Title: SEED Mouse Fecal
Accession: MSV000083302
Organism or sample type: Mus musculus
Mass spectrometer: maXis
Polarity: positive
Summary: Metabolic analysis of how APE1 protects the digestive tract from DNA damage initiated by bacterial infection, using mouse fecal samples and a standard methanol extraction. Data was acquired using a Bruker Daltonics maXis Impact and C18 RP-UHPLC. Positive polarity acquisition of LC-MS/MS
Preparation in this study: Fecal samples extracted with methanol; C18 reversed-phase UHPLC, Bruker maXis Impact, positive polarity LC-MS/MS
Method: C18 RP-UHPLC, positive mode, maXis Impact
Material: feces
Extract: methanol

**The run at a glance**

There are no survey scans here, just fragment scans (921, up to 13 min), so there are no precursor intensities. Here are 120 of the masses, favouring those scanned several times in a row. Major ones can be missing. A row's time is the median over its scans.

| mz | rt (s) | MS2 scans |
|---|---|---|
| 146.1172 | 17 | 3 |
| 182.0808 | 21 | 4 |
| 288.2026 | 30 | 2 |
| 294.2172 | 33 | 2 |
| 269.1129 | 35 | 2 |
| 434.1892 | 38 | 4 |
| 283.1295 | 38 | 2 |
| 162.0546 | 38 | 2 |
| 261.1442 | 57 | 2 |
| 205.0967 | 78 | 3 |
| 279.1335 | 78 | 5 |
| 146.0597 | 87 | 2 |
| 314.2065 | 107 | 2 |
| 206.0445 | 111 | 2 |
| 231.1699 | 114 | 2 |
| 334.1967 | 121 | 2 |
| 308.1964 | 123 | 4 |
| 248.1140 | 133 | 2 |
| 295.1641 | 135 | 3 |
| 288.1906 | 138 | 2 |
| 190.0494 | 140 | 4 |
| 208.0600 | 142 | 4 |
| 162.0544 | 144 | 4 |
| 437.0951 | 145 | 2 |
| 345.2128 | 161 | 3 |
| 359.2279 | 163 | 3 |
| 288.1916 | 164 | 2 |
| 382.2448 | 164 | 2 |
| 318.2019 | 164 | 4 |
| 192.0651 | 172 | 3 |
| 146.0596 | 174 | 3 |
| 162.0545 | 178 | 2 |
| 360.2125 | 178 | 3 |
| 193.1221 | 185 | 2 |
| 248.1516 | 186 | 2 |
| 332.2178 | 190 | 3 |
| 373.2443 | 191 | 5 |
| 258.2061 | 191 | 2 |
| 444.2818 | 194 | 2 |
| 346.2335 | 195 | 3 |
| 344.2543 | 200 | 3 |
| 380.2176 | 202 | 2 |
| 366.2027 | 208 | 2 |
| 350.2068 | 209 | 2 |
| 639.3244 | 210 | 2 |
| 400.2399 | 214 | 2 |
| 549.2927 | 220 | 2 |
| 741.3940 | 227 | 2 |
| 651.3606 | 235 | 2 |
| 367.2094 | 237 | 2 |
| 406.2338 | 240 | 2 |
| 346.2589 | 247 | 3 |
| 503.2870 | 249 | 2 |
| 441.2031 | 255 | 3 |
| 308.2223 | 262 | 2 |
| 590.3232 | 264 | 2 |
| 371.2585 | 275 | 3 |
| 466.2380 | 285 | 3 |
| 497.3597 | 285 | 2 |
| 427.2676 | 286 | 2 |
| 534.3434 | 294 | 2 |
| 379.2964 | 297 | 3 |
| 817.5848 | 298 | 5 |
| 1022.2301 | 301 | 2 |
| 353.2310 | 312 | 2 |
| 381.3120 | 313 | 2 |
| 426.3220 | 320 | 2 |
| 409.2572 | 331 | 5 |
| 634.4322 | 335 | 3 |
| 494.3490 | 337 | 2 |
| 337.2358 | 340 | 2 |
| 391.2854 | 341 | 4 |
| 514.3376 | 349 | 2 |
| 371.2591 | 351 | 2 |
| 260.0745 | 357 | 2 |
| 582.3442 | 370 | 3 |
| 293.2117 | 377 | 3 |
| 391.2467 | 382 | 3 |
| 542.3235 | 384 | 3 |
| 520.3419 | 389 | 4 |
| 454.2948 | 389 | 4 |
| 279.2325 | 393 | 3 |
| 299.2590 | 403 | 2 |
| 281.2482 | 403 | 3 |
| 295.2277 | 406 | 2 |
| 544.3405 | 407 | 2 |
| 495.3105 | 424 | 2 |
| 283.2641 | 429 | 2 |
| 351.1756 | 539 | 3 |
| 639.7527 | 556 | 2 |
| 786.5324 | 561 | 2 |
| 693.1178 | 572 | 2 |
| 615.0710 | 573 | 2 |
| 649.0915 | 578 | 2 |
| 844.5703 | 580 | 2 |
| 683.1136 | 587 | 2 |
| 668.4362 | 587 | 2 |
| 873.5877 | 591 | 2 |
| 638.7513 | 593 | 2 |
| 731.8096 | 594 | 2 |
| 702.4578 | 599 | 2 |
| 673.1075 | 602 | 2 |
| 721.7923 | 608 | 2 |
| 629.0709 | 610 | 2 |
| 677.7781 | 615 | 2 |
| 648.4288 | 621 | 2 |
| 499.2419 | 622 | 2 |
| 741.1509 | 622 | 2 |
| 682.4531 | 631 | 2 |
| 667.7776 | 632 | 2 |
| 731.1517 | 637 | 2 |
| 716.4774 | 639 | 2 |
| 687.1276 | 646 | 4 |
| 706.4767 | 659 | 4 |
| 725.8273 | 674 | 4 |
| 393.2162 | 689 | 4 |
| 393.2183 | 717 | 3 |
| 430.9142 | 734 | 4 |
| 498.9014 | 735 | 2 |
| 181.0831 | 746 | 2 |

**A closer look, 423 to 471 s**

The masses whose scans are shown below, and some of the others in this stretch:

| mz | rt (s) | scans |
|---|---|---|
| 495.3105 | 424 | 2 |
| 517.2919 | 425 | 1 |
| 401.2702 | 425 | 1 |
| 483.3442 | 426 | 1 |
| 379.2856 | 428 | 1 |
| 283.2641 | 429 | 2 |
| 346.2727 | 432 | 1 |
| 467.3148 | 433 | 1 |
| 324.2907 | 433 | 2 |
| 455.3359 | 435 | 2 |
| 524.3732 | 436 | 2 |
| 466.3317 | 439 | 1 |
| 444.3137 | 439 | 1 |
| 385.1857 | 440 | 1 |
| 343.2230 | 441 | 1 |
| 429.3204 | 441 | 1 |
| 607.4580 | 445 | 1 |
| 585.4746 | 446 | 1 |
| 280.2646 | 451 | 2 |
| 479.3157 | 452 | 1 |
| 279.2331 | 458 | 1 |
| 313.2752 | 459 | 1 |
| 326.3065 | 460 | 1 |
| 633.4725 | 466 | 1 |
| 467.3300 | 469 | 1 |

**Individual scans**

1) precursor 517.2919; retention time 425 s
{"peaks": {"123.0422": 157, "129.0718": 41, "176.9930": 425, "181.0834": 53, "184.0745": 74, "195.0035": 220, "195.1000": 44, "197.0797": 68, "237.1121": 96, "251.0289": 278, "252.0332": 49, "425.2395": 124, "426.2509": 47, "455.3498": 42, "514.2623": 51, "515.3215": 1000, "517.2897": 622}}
Tentative composition C24H47NaO8P+.

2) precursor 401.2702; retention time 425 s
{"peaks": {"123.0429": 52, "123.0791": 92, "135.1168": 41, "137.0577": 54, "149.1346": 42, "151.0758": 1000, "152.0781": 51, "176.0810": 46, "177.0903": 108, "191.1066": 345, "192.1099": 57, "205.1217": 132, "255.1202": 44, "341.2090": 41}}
[M+H]+ of C25H36O4; best candidate, uncertain: 11'-carboxy-gamma-tocotrienol, CC(=CCCC1(C)CCc2cc(O)c(C)c(C)c2O1)CCC=C(C)CCC(=O)O. Class: Prenol lipids.
Peaks: 135.1168 C10H15+ | 151.0758 C9H11O2+ | 177.0903 C11H13O2+ | 191.1066 C12H15O2+ | 205.1217 C13H17O2+ | 341.2090 C22H29O3+ (loss of C3H8O)
Candidates for C25H36O4 [M+H]+, with the chance of each: 11'-carboxy-gamma-tocotrienol, CC(=CCCC1(C)CCc2cc(O)c(C)c(C)c2O1)CCC=C(C)CCC(=O)O 55% | other 45%

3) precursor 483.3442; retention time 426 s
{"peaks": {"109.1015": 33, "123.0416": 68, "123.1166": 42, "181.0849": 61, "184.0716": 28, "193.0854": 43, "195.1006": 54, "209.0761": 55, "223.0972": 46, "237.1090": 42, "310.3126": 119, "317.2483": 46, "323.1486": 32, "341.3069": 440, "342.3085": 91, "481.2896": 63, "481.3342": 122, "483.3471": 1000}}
Fragments with one fitting formula: 123.1166 C9H15+, 109.1015 C8H13+. Formula: undetermined. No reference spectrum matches.

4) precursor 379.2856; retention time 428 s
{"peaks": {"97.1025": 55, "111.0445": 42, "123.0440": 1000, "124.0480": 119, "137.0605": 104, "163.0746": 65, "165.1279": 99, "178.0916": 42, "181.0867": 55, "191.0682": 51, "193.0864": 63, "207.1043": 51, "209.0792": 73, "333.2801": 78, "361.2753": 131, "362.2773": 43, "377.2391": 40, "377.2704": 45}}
The ion is C23H39O4+. This scan alone may not settle the call.
Peaks: 111.0445 C6H7O2+ | 123.0440 C7H7O2+ | 137.0605 C8H9O2+ | 163.0746 C10H11O2+ | 165.1279 C11H17O+ | 181.0867 C10H13O3+ | 193.0864 C11H13O3+ | 333.2801 C22H37O2+ (loss of CH2O2) | 361.2753 C23H37O3+ (loss of H2O)

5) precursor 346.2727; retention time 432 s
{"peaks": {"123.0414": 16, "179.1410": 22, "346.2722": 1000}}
Probably NAE 18:2, C20H37NO2, as [M+Na]+. This ion alone may not settle the call.
Peaks: 123.0414 C5H8NaO2+ | 179.1410 C10H20NaO+ | 346.2722 C20H37NNaO2+ (precursor)

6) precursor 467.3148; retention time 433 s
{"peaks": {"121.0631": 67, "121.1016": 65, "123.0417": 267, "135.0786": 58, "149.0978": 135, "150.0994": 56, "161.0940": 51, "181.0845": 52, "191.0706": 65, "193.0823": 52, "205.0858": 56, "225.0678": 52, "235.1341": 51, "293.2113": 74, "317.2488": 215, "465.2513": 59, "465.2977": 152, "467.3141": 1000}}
Ion C28H44NaO4+, likely [M+Na]+ of C28H44O4; structure open. Class: Prenol lipids. This ion alone may not settle the call.
Peaks: 121.0631 C6H10NaO+ | 121.1016 C9H13+ | 123.0417 C5H8NaO2+ | 135.0786 C7H12NaO+ | 161.0940 C9H14NaO+ | 181.0845 C8H14NaO3+ | 191.0706 C11H11O3+ | 193.0823 C9H14NaO3+ | 205.0858 C12H13O3+ | 235.1341 C14H19O3+ | 293.2113 C18H29O3+ | 317.2488 C21H33O2+ | 467.3141 C28H44NaO4+ (precursor)

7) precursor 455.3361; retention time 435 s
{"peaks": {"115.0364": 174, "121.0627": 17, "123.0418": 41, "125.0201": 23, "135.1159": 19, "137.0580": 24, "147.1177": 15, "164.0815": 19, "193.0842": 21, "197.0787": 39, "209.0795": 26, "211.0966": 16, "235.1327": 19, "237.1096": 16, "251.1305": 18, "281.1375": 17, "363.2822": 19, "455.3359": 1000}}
Tentative composition C24H48NaO6+. This scan alone may not settle the call.
Peaks: 115.0364 C3H8NaO3+ | 121.0627 C6H10NaO+ | 123.0418 C5H8NaO2+ | 125.0201 C4H6NaO3+ | 135.1159 C10H15+ | 137.0580 C6H10NaO2+ | 147.1177 C11H15+ | 197.0787 C8H14NaO4+ | 455.3359 C24H48NaO6+ (precursor)

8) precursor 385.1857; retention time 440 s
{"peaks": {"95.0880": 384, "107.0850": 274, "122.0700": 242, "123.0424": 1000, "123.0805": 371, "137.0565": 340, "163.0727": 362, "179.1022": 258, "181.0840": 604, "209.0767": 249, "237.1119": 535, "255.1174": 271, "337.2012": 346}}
The ion is C19H29O8+.

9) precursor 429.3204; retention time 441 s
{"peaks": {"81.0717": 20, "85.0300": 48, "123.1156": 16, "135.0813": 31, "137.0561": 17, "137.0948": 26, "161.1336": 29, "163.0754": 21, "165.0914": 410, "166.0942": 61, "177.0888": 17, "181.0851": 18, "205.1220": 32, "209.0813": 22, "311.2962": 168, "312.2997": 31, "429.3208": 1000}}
Fragments with one fitting formula: 161.1336 C12H17+, 135.0813 C9H11O+. Formula: undetermined. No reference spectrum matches.

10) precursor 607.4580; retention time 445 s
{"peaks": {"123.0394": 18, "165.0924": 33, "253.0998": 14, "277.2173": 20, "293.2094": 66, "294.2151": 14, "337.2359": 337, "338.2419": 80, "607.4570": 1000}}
Tentative composition C34H64NaO7+. This scan alone may not settle the call.
Peaks: 277.2173 C18H29O2+ | 607.4570 C34H64NaO7+ (precursor)

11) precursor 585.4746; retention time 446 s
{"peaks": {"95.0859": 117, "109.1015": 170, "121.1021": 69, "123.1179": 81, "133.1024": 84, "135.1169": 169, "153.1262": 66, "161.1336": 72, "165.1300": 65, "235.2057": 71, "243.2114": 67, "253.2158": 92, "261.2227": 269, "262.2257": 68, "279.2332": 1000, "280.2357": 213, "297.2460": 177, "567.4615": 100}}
Tentative composition C34H65O7+.
Peaks: 95.0859 C7H11+ | 109.1015 C8H13+ | 121.1021 C9H13+ | 123.1179 C9H15+ | 135.1169 C10H15+ | 161.1336 C12H17+ | 235.2057 C16H27O+ | 243.2114 C18H27+ | 253.2158 C16H29O2+ | 261.2227 C18H29O+ | 279.2332 C18H31O2+ | 567.4615 C34H63O6+ (loss of H2O)

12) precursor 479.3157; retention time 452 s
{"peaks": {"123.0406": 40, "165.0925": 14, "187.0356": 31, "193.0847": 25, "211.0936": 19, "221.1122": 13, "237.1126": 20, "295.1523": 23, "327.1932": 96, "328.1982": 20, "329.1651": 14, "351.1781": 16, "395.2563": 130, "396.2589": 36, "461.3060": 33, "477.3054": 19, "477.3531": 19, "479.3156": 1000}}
Mass differences fit H2O to 461.3060. Tentative formulas, best first: C23H47N2O6S+, score 0.20; C26H43N2O6+, score 0.10. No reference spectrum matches.

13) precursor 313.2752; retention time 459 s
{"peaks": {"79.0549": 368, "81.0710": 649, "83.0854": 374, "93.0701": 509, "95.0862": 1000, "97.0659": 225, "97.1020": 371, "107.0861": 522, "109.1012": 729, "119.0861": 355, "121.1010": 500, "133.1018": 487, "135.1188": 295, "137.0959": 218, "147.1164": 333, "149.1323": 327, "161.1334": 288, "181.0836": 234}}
Tentative composition C19H37O3+.
Peaks: 79.0549 C6H7+ | 81.0710 C6H9+ | 83.0854 C6H11+ | 93.0701 C7H9+ | 95.0862 C7H11+ | 97.0659 C6H9O+ | 97.1020 C7H13+ | 107.0861 C8H11+ | 109.1012 C8H13+ | 119.0861 C9H11+ | 121.1010 C9H13+ | 133.1018 C10H13+ | 137.0959 C9H13O+ | 147.1164 C11H15+ | 149.1323 C11H17+ | 161.1334 C12H17+

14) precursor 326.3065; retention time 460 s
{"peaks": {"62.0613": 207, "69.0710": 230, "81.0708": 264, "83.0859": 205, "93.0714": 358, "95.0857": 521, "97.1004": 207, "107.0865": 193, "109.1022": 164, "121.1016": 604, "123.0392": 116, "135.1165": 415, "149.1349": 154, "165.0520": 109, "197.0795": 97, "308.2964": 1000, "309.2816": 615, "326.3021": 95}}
Tentatively the lipid NAE 18:1 (C20H39NO2, [M+H]+).
Peaks: 69.0710 C5H9+ | 81.0708 C6H9+ | 83.0859 C6H11+ | 95.0857 C7H11+ | 97.1004 C7H13+ | 107.0865 C8H11+ | 109.1022 C8H13+ | 121.1016 C9H13+ | 135.1165 C10H15+ | 308.2964 C20H38NO+ (loss of H2O) | 326.3021 C20H40NO2+ (precursor)

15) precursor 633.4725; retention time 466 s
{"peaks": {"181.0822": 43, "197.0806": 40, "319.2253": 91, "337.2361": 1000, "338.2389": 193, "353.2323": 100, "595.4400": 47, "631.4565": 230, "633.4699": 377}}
Tentative composition C36H66NaO7+. This scan alone may not settle the call.
Peaks: 197.0806 C10H13O4+ | 633.4699 C36H66NaO7+ (precursor)

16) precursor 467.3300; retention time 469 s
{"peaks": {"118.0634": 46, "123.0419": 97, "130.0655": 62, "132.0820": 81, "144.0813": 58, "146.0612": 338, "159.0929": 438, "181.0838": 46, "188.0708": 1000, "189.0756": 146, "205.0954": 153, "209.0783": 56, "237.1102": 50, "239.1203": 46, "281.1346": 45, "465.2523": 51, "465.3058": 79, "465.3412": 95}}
Tentatively the lipid FA 18:2 amide of tryptophan (C29H42N2O3, [M+H]+). This scan alone may not settle the call.
Peaks: 130.0655 C9H8N+ | 132.0820 C9H10N+ | 144.0813 C10H10N+ | 146.0612 C9H8NO+ | 159.0929 C10H11N2+ | 188.0708 C11H10NO2+

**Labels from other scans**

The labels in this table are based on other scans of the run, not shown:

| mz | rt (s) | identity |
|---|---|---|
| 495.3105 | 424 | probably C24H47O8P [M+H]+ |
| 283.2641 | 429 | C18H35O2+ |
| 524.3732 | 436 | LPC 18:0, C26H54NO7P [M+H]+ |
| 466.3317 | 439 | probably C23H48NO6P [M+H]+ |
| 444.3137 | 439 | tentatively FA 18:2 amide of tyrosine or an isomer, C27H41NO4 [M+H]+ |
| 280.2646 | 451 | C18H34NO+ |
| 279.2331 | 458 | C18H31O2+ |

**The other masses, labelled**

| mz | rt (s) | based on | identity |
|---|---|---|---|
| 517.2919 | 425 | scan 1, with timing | probably [M+Na]+ of the molecule that gives 495.3105 (C24H47O8P) |
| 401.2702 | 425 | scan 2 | tentatively 11'-carboxy-gamma-tocotrienol, C25H36O4 [M+H]+ |
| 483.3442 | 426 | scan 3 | no label |
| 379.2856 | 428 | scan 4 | probably C23H39O4+ |
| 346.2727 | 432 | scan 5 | likely NAE 18:2, C20H37NO2 [M+Na]+ |
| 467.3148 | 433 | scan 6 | probably C28H44O4 [M+Na]+ |
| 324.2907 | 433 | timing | probably [M+H]+ of the molecule that gives 346.2727 (likely NAE 18:2) |
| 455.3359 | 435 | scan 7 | tentatively C24H48NaO6+ |
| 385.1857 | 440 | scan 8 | probably C19H29O8+ |
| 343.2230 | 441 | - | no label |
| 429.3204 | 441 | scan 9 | no label |
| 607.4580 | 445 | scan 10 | tentatively C34H64NaO7+ |
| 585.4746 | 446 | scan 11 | tentatively C34H65O7+ |
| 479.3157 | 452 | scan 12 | no label |
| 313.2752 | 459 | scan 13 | tentatively C19H37O3+ |
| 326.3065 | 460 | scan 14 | tentatively NAE 18:1, C20H39NO2 [M+H]+ |
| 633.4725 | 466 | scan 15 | tentatively C36H66NaO7+ |
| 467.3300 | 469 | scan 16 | tentatively FA 18:2 amide of tryptophan, C29H42N2O3 [M+H]+ |

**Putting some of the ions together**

- At 424 s, 2 masses probably come from one molecule, C24H47O8P: 495.3105 [M+H]+ and 517.2919 [M+Na]+.
- At 432 s, 2 masses probably come from one molecule, likely NAE 18:2 (C20H37NO2): 346.2727 [M+Na]+ and 324.2907 [M+H]+.